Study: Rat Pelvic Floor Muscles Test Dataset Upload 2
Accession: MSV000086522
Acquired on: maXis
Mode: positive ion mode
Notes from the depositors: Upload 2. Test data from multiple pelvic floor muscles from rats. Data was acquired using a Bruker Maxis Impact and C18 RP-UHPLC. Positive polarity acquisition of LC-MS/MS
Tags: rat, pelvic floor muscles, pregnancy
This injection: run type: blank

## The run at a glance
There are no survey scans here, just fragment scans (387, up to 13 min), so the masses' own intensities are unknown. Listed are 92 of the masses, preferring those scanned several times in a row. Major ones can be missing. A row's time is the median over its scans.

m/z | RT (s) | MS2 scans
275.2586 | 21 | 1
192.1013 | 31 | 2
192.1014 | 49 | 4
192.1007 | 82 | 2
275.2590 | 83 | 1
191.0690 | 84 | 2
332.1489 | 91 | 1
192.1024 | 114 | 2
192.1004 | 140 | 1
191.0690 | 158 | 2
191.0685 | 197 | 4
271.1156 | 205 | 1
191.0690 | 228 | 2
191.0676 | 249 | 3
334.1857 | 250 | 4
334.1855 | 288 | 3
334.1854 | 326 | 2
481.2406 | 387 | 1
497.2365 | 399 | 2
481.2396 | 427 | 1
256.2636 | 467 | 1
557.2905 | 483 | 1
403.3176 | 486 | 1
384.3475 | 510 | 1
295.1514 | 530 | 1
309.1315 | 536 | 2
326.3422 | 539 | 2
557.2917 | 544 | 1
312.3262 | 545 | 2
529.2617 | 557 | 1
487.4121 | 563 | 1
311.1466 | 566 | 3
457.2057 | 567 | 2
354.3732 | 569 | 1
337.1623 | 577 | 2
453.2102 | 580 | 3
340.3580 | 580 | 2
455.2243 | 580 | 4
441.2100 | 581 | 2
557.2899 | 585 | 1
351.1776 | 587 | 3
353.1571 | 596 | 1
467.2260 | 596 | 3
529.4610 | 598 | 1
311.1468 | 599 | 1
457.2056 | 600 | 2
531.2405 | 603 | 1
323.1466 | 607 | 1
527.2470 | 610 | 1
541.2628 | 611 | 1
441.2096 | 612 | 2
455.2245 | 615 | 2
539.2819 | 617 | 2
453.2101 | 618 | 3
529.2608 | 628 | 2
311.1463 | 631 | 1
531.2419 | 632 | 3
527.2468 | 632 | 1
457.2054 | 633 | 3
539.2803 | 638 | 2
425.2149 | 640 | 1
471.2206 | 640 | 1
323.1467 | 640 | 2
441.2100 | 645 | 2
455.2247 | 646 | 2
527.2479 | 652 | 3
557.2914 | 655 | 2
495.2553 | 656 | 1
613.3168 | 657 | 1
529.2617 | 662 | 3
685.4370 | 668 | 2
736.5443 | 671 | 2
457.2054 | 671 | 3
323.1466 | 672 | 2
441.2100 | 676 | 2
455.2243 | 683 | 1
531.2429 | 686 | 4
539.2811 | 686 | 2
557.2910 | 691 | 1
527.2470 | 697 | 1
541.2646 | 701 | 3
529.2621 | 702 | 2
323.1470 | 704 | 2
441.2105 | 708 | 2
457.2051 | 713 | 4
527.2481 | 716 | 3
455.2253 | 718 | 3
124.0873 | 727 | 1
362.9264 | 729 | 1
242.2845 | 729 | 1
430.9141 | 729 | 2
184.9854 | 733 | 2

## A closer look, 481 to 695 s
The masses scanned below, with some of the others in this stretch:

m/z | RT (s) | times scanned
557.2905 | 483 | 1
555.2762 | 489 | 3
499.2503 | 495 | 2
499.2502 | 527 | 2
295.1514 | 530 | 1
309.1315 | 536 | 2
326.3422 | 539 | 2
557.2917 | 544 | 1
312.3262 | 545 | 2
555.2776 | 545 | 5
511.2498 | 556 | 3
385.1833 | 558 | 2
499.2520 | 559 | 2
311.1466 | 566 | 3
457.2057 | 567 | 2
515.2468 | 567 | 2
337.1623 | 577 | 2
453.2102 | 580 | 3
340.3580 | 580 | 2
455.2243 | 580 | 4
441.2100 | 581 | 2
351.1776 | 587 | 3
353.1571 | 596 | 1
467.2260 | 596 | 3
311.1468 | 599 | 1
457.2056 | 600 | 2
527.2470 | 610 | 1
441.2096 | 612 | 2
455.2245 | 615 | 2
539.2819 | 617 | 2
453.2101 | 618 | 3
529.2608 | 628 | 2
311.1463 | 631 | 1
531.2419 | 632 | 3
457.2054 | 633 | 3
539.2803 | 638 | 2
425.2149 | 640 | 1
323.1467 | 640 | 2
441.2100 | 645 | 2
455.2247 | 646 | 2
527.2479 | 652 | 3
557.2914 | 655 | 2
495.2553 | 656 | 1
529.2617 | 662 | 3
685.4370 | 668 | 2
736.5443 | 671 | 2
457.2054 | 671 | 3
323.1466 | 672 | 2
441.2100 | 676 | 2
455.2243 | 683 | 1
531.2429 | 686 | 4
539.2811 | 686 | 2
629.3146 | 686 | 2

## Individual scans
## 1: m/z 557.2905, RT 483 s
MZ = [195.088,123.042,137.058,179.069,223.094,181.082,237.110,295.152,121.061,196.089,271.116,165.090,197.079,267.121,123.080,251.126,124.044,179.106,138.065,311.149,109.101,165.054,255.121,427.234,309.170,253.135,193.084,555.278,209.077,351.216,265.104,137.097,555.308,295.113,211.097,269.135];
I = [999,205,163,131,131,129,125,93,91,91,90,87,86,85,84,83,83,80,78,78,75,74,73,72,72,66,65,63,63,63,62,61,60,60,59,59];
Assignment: By mass alone: 137.097 C9H13O+, 123.080 C8H11O+, 109.101 C8H13+.

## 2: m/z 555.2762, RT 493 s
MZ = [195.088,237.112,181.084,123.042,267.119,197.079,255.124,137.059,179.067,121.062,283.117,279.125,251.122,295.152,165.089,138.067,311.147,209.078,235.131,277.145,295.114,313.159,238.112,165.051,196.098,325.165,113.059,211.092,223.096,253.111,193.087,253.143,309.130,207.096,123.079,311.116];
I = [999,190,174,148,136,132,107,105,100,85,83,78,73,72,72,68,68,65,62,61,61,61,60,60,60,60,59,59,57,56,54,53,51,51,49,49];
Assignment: Likely siloxane background ion. A better scan would help confirm this. Estimated probability 0.90.

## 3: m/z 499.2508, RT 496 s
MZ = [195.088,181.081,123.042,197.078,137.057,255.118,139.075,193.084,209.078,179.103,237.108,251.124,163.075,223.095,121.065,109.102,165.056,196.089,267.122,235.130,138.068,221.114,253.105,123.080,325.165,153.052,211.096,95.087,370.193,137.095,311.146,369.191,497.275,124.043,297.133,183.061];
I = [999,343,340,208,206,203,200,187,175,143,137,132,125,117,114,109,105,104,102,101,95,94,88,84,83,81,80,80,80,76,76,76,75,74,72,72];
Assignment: Tentative composition C23H40NaO10+. Estimated probability 0.52.
Peaks: 109.102 C8H13+; 123.080 C8H11O+; 153.052 C6H10NaO3+; 211.096 C11H15O4+; 253.105 C11H18NaO5+; 325.165 C17H25O6+; 369.191 C19H29O7+

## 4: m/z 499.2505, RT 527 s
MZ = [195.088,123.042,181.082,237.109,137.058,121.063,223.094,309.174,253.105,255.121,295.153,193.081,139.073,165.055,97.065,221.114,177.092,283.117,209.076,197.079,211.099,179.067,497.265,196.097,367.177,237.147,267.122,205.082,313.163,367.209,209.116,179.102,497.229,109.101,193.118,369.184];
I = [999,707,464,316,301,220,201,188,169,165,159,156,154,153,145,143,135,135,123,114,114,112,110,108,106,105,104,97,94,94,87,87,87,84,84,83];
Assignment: Tentative composition C23H40NaO10+. Estimated probability 0.52.
Peaks: 97.065 C6H9O+; 109.101 C8H13+; 209.116 C10H18NaO3+; 237.147 C12H22NaO3+; 253.105 C11H18NaO5+; 313.163 C14H26NaO6+; 367.209 C18H32NaO6+

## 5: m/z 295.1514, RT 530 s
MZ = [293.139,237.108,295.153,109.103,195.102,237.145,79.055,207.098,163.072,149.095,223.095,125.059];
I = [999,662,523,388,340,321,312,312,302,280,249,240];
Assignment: Neutral losses: C6H10O4 to 149.095. By mass alone: 79.055 C6H7+.

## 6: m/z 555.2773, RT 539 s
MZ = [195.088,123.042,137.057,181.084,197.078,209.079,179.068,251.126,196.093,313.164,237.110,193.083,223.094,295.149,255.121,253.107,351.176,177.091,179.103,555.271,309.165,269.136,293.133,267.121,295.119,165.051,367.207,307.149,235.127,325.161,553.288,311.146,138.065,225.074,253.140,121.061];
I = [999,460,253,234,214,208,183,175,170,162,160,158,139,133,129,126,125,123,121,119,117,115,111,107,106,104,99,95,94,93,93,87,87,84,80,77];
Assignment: Not annotated.

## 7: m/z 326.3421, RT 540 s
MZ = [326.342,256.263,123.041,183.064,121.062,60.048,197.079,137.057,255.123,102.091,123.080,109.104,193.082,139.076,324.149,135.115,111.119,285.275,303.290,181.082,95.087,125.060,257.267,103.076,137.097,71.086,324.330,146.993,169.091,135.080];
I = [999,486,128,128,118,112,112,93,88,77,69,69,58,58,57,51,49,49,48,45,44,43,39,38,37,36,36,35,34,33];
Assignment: Tentative composition C21H44NO+. A better scan would help confirm this.

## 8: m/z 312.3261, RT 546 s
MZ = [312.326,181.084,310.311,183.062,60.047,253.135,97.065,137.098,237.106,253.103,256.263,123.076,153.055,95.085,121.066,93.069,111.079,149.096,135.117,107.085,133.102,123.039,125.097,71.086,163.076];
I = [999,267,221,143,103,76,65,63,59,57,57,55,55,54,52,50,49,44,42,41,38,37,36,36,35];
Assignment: Tentative composition C20H42NO+. A better scan would help confirm this.

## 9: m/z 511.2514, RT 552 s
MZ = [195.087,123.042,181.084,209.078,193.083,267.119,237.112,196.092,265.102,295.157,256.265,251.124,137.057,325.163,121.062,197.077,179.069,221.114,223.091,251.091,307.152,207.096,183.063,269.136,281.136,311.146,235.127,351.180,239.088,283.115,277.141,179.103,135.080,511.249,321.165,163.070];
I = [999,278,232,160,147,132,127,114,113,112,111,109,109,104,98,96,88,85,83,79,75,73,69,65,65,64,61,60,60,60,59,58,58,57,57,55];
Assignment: Tentative composition C22H35N6O8+. The call may need more than this one scan. Estimated probability 0.77.
Chance of each structure for C22H34N6O8 [M+H]+: CC(NC(=O)C1CCCN1C(=O)CNC(=O)C1CC(O)CN1C(=O)C1CCCN1C(=O)CN)C(=O)O, p=52%; something else, p=48%
Peaks: 135.080 C9H11O+; 221.114 C8H17N2O5+; 251.124 C9H19N2O6+; 281.136 C11H17N6O3+; 283.115 C10H15N6O4+; 307.152 C13H19N6O3+; 325.163 C13H21N6O4+; 511.249 precursor

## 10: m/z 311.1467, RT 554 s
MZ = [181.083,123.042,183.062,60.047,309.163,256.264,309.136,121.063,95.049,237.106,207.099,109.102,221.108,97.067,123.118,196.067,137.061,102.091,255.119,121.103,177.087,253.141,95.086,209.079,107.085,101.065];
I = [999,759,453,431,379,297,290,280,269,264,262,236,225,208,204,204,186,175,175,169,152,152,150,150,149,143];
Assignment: Tentative composition C14H24NaO6+. The call may need more than this one scan.

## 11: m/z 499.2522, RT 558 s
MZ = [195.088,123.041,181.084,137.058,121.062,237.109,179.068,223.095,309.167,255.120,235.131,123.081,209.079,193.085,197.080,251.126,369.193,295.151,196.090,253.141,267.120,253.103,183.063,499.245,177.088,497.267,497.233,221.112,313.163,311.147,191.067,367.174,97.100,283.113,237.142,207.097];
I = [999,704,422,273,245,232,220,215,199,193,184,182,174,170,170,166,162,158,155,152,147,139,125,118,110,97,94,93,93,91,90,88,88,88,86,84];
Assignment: Tentative composition C23H40NaO10+. Estimated probability 0.52.
Peaks: 123.081 C8H11O+; 191.067 C9H12NaO3+; 251.126 C12H20NaO4+; 253.103 C20H13+; 311.147 C14H24NaO6+; 313.163 C14H26NaO6+; 367.174 C17H28NaO7+; 369.193 C19H29O7+

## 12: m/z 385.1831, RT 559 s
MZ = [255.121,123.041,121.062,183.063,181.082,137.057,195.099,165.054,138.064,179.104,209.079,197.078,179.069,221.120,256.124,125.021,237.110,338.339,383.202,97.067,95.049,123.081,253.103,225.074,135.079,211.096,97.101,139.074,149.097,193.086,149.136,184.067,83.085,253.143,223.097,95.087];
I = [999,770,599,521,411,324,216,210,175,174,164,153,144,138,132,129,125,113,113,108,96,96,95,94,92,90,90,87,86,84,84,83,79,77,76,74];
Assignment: Tentative composition C17H30NaO8+. Estimated probability 0.60.
Peaks: 83.085 C6H11+; 95.049 C6H7O+; 97.101 C7H13+; 123.081 C8H11O+; 125.021 C4H6NaO3+; 135.079 C7H12NaO+; 149.097 C10H13O+; 179.104 C9H16NaO2+; 211.096 C11H15O4+; 225.074 C9H14NaO5+

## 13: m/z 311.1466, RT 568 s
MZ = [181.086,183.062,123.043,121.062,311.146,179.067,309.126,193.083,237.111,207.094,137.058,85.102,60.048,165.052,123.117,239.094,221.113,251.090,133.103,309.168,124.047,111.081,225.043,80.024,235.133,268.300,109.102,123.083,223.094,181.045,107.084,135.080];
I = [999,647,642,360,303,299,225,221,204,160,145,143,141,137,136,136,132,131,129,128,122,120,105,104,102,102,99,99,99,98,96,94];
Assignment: Tentative composition C14H24NaO6+. The call may need more than this one scan. Estimated probability 0.72.
Peaks: 85.102 C6H13+; 109.102 C8H13+; 111.081 C7H11O+; 123.117 C9H15+; 135.080 C9H11O+; 251.090 C11H16NaO5+; 311.146 precursor

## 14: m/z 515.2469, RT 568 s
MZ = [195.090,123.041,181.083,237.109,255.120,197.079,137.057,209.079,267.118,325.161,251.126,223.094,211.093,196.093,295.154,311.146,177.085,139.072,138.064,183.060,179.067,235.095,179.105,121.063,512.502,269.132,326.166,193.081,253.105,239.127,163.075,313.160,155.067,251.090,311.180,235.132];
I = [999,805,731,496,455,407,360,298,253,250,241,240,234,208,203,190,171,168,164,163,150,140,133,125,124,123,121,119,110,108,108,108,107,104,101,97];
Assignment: Tentative composition C21H35N6O9+. The call may need more than this one scan. Estimated probability 0.69.
Peaks: 179.105 C7H11N6+; 211.093 C6H15N2O6+; 235.095 C9H11N6O2+; 239.127 C11H17N3O3+•; 251.090 C9H11N6O3+; 251.126 C10H15N6O2+; 311.146 C11H23N2O8+; 325.161 C12H25N2O8+

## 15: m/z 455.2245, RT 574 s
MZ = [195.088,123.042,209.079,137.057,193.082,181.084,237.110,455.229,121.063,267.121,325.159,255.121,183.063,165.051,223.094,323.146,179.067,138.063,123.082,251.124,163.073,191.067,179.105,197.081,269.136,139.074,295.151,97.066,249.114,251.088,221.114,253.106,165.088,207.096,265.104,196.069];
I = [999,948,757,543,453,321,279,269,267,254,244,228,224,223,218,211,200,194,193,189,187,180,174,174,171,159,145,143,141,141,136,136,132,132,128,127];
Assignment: Ion C21H36NaO9+, likely [M+Na]+ of C21H36O9; structure open. Estimated probability 0.80.
Peaks: 97.066 C6H9O+; 123.082 C8H11O+; 165.088 C8H14NaO2+; 179.105 C9H16NaO2+; 253.106 C11H18NaO5+; 265.104 C12H18NaO5+; 269.136 C12H22NaO5+; 455.229 precursor

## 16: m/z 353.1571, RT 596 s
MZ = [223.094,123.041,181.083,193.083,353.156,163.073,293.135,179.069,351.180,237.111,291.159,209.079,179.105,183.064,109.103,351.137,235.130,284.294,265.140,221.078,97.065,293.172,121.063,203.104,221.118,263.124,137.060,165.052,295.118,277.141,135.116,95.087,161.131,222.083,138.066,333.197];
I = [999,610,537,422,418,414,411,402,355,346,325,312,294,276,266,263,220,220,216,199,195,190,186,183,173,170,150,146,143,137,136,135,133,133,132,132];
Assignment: Tentative composition C16H26NaO7+. The call may need more than this one scan. Estimated probability 0.65.
Peaks: 97.065 C6H9O+; 135.116 C10H15+; 179.105 C9H16NaO2+; 221.118 C13H17O3+; 277.141 C14H22NaO4+; 353.156 precursor

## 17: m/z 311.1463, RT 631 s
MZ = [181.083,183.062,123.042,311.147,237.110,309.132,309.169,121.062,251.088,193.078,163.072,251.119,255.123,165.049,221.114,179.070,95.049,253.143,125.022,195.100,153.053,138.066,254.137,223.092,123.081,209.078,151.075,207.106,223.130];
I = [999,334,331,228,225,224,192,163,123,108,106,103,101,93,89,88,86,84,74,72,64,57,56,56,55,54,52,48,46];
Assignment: Tentative composition C14H24NaO6+. The call may need more than this one scan.

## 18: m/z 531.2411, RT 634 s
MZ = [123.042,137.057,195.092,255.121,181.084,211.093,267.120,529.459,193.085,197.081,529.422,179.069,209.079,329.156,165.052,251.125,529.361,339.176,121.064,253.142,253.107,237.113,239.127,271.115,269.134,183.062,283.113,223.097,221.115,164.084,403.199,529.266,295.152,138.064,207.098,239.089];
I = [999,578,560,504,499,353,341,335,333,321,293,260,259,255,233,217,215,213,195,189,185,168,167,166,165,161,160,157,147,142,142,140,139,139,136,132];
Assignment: Unknown.

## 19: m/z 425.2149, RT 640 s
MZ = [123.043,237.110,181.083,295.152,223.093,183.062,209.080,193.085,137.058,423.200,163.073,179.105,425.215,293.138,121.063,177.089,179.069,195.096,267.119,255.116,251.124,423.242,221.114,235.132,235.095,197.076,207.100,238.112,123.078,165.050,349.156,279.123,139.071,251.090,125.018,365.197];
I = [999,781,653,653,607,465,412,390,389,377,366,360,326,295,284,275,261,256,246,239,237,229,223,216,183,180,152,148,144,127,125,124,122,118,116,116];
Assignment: Ion C20H34NaO8+, likely [M+Na]+ of C20H34O8; structure open. Estimated probability 0.88.
Peaks: 123.078 C6H12NaO+; 179.105 C9H16NaO2+; 207.100 C10H16NaO3+; 235.095 C11H16NaO4+; 251.090 C11H16NaO5+; 293.138 C14H22NaO5+; 365.197 C20H29O6+; 425.215 precursor

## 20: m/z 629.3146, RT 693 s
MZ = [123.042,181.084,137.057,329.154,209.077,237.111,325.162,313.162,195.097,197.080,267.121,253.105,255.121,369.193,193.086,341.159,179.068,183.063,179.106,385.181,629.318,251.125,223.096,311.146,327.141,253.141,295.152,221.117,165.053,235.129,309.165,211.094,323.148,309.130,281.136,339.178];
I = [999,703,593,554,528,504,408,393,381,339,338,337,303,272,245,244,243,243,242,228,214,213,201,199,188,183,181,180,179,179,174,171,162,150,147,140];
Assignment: No annotation.

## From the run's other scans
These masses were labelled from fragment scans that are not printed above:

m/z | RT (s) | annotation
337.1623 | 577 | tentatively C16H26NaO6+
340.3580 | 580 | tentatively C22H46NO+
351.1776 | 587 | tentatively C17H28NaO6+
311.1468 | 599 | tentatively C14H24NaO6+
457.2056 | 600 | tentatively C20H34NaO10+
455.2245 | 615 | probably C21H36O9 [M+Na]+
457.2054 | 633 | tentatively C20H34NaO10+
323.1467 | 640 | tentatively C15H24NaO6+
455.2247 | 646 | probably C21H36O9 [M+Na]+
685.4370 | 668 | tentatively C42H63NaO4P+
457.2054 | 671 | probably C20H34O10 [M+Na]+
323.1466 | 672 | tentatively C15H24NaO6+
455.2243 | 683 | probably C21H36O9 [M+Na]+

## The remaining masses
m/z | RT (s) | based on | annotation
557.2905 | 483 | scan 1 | not assigned
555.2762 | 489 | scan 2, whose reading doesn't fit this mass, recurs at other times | not assigned (perhaps background, or a peak's tail)
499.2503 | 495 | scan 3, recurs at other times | tentatively C23H40NaO10+ (perhaps background, or a peak's tail)
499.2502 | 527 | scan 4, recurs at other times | tentatively C23H40NaO10+ (perhaps background, or a peak's tail)
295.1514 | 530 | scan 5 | not assigned
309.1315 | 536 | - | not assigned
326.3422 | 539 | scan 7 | tentatively C21H44NO+
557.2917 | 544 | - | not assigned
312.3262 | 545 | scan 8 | tentatively C20H42NO+
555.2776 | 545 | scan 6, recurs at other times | not assigned (perhaps background, or a peak's tail)
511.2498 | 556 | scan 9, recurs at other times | tentatively C22H35N6O8+ (perhaps background, or a peak's tail)
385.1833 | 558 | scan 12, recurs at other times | tentatively C17H30NaO8+ (perhaps background, or a peak's tail)
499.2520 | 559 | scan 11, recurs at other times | tentatively C23H40NaO10+ (perhaps background, or a peak's tail)
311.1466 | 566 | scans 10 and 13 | tentatively C14H24NaO6+
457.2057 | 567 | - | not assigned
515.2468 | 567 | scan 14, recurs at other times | tentatively C21H35N6O9+ (perhaps background, or a peak's tail)
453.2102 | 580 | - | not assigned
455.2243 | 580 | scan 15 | probably C21H36O9 [M+Na]+
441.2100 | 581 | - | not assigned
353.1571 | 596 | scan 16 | tentatively C16H26NaO7+
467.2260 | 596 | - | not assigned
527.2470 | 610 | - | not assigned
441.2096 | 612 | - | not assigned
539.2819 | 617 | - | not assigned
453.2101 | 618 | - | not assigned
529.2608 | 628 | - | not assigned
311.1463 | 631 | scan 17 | tentatively C14H24NaO6+
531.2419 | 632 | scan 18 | not assigned
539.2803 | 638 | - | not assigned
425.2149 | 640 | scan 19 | probably C20H34O8 [M+Na]+
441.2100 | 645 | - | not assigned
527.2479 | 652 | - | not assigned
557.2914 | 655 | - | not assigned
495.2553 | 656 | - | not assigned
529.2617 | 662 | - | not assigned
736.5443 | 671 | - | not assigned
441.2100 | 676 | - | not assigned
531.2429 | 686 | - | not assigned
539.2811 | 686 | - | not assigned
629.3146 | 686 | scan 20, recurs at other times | not assigned (perhaps background, or a peak's tail)